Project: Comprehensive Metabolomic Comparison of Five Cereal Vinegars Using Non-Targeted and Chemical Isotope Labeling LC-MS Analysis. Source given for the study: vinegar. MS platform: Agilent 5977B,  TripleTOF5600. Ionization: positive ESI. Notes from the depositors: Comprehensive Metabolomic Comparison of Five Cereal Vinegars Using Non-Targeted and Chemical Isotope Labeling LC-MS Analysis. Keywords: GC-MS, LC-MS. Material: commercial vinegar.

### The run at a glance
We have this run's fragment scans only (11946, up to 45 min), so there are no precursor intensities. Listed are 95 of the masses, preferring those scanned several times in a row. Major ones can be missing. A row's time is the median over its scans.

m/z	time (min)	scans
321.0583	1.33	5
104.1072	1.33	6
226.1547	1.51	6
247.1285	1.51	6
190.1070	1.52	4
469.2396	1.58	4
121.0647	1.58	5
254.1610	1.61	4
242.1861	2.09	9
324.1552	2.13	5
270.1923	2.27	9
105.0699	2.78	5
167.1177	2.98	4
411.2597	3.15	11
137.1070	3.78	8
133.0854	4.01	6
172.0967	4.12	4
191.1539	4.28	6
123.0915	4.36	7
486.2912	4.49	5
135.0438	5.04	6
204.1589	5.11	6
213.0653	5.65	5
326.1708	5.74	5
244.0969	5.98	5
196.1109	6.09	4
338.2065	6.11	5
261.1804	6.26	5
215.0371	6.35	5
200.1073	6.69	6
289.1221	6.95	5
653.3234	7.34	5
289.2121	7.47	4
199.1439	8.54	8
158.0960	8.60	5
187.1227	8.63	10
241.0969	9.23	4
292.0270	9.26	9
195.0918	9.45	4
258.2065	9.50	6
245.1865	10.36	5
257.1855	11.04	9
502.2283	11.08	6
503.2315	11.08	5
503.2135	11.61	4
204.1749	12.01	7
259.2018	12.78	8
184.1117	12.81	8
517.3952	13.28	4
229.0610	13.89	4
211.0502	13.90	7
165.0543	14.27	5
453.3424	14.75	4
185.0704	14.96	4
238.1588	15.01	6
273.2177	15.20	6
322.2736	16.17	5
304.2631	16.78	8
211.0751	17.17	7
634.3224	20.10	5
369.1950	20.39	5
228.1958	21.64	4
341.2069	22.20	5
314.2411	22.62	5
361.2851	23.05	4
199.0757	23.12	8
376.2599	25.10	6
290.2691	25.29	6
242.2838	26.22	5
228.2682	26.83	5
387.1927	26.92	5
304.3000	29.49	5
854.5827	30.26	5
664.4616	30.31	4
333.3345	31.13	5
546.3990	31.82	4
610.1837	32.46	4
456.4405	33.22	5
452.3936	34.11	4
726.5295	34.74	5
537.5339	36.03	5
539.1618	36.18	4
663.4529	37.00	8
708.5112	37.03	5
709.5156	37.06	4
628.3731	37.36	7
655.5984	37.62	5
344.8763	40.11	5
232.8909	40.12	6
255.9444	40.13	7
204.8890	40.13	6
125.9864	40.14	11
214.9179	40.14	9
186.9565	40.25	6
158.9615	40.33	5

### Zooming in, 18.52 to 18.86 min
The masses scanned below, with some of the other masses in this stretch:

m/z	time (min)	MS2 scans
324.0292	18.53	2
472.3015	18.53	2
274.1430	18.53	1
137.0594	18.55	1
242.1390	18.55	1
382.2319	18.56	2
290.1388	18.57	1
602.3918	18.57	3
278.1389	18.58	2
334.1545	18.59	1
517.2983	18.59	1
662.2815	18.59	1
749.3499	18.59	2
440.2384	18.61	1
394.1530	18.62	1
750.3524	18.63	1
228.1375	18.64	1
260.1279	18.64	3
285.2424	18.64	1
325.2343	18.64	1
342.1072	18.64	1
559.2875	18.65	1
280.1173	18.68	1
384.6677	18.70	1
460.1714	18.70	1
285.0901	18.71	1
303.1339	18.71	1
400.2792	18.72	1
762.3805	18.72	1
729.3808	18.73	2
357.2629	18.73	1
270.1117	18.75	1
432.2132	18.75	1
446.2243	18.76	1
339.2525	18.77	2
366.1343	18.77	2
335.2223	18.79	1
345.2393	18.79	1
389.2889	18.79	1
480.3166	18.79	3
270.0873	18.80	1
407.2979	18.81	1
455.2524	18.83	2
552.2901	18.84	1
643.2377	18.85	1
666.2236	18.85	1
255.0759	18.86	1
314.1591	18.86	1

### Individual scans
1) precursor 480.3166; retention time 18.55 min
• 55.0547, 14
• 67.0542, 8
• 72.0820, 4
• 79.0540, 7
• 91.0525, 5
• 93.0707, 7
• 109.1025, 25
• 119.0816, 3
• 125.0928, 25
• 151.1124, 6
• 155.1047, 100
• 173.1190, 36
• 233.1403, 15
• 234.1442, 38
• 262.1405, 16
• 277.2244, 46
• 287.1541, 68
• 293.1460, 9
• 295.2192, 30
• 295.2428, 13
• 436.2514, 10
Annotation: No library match. No confident formula. Fragments with one fitting formula: 109.1025 C8H13+, 93.0707 C7H9+, 79.0540 C6H7+, 67.0542 C5H7+, 55.0547 C4H7+.

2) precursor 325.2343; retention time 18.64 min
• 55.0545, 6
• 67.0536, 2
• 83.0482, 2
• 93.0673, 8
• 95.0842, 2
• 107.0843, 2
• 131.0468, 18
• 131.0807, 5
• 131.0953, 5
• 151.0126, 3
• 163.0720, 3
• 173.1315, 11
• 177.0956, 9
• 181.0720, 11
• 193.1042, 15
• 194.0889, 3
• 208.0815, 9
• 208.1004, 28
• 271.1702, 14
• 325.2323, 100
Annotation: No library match. No confident formula. Fragments with one fitting formula: 55.0545 C4H7+.

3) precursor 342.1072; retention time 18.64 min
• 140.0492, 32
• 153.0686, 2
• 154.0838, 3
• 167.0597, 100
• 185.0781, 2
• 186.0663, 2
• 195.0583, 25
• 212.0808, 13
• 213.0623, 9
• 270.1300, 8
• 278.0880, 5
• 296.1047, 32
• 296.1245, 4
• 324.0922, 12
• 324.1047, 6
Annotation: Likely formula C17H15N3O5 ([M+H]+, ion C17H16N3O5+). Likely class: Carboxylic acids and derivatives.
Ranked candidates for C17H15N3O5 [M+H]+: 10% O=C(O)CCC(NC(=O)c1nccc2c1[nH]c1ccccc12)C(=O)O (in silico); 9% O=C(O)CCC(NC(=O)c1cc2c(cn1)[nH]c1ccccc12)C(=O)O (in silico); 81% something else
Assigned peaks: 296.1047 C16H14N3O3+ (CH2O2 lost); 212.0808 C12H10N3O+; 167.0597 C11H7N2+; 140.0492 C10H6N+

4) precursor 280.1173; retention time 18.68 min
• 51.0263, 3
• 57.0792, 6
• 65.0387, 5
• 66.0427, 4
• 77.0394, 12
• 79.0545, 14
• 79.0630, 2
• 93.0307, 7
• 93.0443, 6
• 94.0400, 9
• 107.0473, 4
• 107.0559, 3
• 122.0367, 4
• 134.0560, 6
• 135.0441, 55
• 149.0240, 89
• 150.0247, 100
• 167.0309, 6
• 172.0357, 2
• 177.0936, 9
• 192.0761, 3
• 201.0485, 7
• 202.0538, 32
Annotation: Composition C14H18NO5+; not identified further.
Assigned peaks: 149.0240 C8H5O3+; 135.0441 C8H7O2+; 79.0545 C6H7+; 77.0394 C6H5+; 65.0387 C5H5+

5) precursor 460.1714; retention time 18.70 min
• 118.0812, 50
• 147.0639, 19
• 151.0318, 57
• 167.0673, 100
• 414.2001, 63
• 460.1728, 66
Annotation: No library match. Ranked ion formulas (unconfirmed): C23H30N3O3S2+ 0.12.

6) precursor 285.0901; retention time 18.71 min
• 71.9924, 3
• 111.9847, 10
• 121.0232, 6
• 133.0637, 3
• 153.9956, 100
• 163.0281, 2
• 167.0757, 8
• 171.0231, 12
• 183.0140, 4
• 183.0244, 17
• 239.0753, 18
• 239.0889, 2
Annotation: Likely formula C12H16N2O4S ([M+H]+, ion C12H17N2O4S+).
Ranked candidates for C12H16N2O4S [M+H]+: 18% CC(=O)c1nc(C(=O)NC(CC(C)C)C(=O)O)cs1 (in silico); 82% something else
Assigned peaks: 171.0231 C6H7N2O2S+; 153.9956 C6H4NO2S+; 111.9847 C4H2NOS+

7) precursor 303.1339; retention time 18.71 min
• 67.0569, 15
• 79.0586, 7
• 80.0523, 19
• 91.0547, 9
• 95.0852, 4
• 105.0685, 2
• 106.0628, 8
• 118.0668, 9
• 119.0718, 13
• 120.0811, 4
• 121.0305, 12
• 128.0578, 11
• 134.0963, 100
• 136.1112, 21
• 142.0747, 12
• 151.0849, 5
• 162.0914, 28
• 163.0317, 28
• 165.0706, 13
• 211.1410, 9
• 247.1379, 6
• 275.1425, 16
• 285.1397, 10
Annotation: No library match. No confident formula. Fragments with one fitting formula: 134.0963 C9H12N+, 91.0547 C7H7+.

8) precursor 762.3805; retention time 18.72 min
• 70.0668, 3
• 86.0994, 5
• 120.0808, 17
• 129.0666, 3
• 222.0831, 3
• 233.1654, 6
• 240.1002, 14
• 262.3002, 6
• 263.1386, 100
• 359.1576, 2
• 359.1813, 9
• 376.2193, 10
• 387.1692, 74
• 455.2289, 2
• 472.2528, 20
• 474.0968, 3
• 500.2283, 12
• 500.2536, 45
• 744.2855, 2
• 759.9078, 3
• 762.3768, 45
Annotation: Likely formula C39H51N7O9 ([M+H]+, ion C39H52N7O9+).
Assigned peaks: 762.3768 precursor; 376.2193 C15H30N5O6+; 263.1386 C14H19N2O3+; 233.1654 C14H21N2O+; 120.0808 C8H10N+

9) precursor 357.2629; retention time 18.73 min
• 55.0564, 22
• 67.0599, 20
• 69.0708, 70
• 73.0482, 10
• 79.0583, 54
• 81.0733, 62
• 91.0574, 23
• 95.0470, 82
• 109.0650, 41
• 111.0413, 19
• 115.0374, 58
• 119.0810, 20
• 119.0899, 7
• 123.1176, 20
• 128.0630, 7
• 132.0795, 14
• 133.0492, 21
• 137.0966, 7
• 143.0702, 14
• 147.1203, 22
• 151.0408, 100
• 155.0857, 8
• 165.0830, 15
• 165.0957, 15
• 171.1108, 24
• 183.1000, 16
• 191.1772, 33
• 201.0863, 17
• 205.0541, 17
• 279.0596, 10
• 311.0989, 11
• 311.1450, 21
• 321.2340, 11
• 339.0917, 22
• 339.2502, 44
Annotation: Tentative composition C20H37O5+. Much of the strong signal is not assigned to this ion.

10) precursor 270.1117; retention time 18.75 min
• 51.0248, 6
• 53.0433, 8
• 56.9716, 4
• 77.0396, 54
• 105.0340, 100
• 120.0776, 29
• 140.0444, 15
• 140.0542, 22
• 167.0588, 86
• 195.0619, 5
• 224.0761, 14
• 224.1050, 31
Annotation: [M+H]+ of C16H15NO3; best candidate, uncertain: N-Benzoyl-l-phenylalanine, O=C(NC(Cc1ccccc1)C(=O)O)c1ccccc1.
Ranked candidates for C16H15NO3 [M+H]+: 55% N-Benzoyl-l-phenylalanine, O=C(NC(Cc1ccccc1)C(=O)O)c1ccccc1; 45% something else
Assigned peaks: 167.0588 C8H9NO3+•; 105.0340 C7H5O+; 77.0396 C6H5+

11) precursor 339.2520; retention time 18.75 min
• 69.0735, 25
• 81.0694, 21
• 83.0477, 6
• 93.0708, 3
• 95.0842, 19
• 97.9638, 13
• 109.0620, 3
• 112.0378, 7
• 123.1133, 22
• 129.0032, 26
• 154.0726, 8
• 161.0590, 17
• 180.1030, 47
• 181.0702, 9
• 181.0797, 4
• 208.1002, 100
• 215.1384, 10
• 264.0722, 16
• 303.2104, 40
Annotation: Tentative composition C20H35O4+. A better scan would help confirm this. Much of the strong signal is not assigned to this ion.

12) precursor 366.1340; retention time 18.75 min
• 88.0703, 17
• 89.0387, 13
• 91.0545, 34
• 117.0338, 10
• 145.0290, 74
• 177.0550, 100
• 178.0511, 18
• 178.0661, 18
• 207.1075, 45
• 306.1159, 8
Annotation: Tentative composition C21H20NO5+.
Assigned peaks: 178.0661 C13H8N+; 178.0511 C9H8NO3+; 177.0550 C10H9O3+; 145.0290 C9H5O2+; 117.0338 C8H5O+; 91.0545 C7H7+; 89.0387 C7H5+

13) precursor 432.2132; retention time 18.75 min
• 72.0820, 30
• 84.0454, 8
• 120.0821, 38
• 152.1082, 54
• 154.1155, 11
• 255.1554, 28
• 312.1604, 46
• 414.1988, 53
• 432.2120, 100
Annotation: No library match. No confident formula. Fragments with one fitting formula: 152.1082 C9H14NO+, 120.0821 C8H10N+, 84.0454 C4H6NO+, 72.0820 C4H10N+.

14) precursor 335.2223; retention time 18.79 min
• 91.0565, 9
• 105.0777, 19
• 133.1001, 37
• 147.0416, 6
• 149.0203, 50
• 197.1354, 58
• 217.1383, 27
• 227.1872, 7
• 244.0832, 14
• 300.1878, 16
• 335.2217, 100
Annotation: Tentative composition C20H31O4+. A better scan would help confirm this.

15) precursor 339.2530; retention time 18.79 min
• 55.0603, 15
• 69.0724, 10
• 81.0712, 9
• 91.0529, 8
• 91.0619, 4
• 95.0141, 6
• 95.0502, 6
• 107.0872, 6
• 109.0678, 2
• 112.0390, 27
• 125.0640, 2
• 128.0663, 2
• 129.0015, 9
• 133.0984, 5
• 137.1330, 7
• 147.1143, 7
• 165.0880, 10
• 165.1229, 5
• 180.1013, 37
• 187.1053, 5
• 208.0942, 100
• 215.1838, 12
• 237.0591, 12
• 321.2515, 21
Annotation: Tentative composition C20H35O4+. A better scan would help confirm this. Much of the strong signal is not assigned to this ion.

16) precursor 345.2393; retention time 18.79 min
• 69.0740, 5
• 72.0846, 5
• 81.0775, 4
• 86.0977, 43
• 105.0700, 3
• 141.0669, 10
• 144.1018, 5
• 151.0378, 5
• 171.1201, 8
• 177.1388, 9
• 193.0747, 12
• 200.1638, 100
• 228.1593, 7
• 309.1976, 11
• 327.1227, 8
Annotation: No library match. Ranked ion formulas (unconfirmed): C17H33N2O5+ 0.09. Fragments with one fitting formula: 86.0977 C5H12N+.

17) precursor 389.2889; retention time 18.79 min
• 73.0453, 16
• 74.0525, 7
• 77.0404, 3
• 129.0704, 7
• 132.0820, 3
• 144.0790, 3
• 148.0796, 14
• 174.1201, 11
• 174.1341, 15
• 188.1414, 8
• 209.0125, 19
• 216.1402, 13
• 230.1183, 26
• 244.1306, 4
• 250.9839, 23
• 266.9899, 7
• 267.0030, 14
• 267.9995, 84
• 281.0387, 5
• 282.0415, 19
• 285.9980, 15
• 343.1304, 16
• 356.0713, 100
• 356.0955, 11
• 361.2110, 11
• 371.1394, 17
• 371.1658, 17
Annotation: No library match. No confident formula. Fragments with one fitting formula: 174.1341 C6H16N5O+, 129.0704 C10H9+.

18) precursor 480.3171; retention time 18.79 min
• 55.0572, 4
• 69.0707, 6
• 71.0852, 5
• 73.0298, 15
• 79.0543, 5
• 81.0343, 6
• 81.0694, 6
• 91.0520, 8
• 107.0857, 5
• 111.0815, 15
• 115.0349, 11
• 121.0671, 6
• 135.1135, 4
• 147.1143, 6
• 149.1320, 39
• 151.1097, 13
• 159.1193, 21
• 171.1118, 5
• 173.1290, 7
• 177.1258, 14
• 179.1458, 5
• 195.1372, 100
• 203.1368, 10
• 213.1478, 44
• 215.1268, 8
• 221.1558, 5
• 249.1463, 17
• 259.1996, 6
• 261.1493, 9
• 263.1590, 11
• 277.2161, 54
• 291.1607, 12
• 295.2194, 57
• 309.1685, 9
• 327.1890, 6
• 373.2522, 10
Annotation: Tentative composition C23H46NO9+. A better scan would help confirm this.

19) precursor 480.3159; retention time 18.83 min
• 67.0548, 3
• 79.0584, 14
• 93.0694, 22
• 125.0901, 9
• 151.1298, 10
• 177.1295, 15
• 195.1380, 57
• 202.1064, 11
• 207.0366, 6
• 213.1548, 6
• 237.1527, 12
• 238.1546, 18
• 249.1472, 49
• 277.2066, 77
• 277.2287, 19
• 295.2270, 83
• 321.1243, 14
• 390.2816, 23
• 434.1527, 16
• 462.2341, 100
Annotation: Composition C23H46NO9+; not identified further. A better scan would help confirm this.

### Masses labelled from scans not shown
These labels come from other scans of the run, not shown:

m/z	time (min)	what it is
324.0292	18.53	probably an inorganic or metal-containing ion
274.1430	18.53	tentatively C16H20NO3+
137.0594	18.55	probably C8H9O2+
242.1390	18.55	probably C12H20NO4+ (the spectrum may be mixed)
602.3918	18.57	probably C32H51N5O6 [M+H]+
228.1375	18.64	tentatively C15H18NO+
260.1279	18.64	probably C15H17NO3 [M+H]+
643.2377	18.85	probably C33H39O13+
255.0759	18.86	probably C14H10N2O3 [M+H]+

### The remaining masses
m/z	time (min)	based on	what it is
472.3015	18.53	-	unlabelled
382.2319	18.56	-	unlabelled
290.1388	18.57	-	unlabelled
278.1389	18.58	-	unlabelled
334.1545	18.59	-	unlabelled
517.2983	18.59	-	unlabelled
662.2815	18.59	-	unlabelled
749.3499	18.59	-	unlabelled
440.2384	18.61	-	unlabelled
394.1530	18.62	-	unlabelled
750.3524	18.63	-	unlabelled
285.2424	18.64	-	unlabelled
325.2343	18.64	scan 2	unlabelled
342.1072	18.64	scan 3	probably C17H15N3O5 [M+H]+
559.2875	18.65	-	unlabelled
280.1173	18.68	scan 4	C14H18NO5+
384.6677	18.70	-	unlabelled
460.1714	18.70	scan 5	unlabelled
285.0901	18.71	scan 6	probably C12H16N2O4S [M+H]+
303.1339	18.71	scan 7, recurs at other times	unlabelled (perhaps background, or a peak's tail)
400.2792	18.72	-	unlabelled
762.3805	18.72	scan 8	probably C39H51N7O9 [M+H]+
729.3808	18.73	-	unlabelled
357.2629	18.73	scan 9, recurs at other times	tentatively C20H37O5+ (the spectrum may be mixed) (perhaps background, or a peak's tail)
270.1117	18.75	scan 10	tentatively N-Benzoyl-l-phenylalanine, C16H15NO3 [M+H]+
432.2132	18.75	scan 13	unlabelled
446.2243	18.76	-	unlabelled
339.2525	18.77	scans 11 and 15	tentatively C20H35O4+ (the spectrum may be mixed)
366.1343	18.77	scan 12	tentatively C21H20NO5+
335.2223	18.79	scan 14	tentatively C20H31O4+
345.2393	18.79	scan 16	unlabelled
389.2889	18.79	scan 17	unlabelled
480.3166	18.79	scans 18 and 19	tentatively C23H46NO9+
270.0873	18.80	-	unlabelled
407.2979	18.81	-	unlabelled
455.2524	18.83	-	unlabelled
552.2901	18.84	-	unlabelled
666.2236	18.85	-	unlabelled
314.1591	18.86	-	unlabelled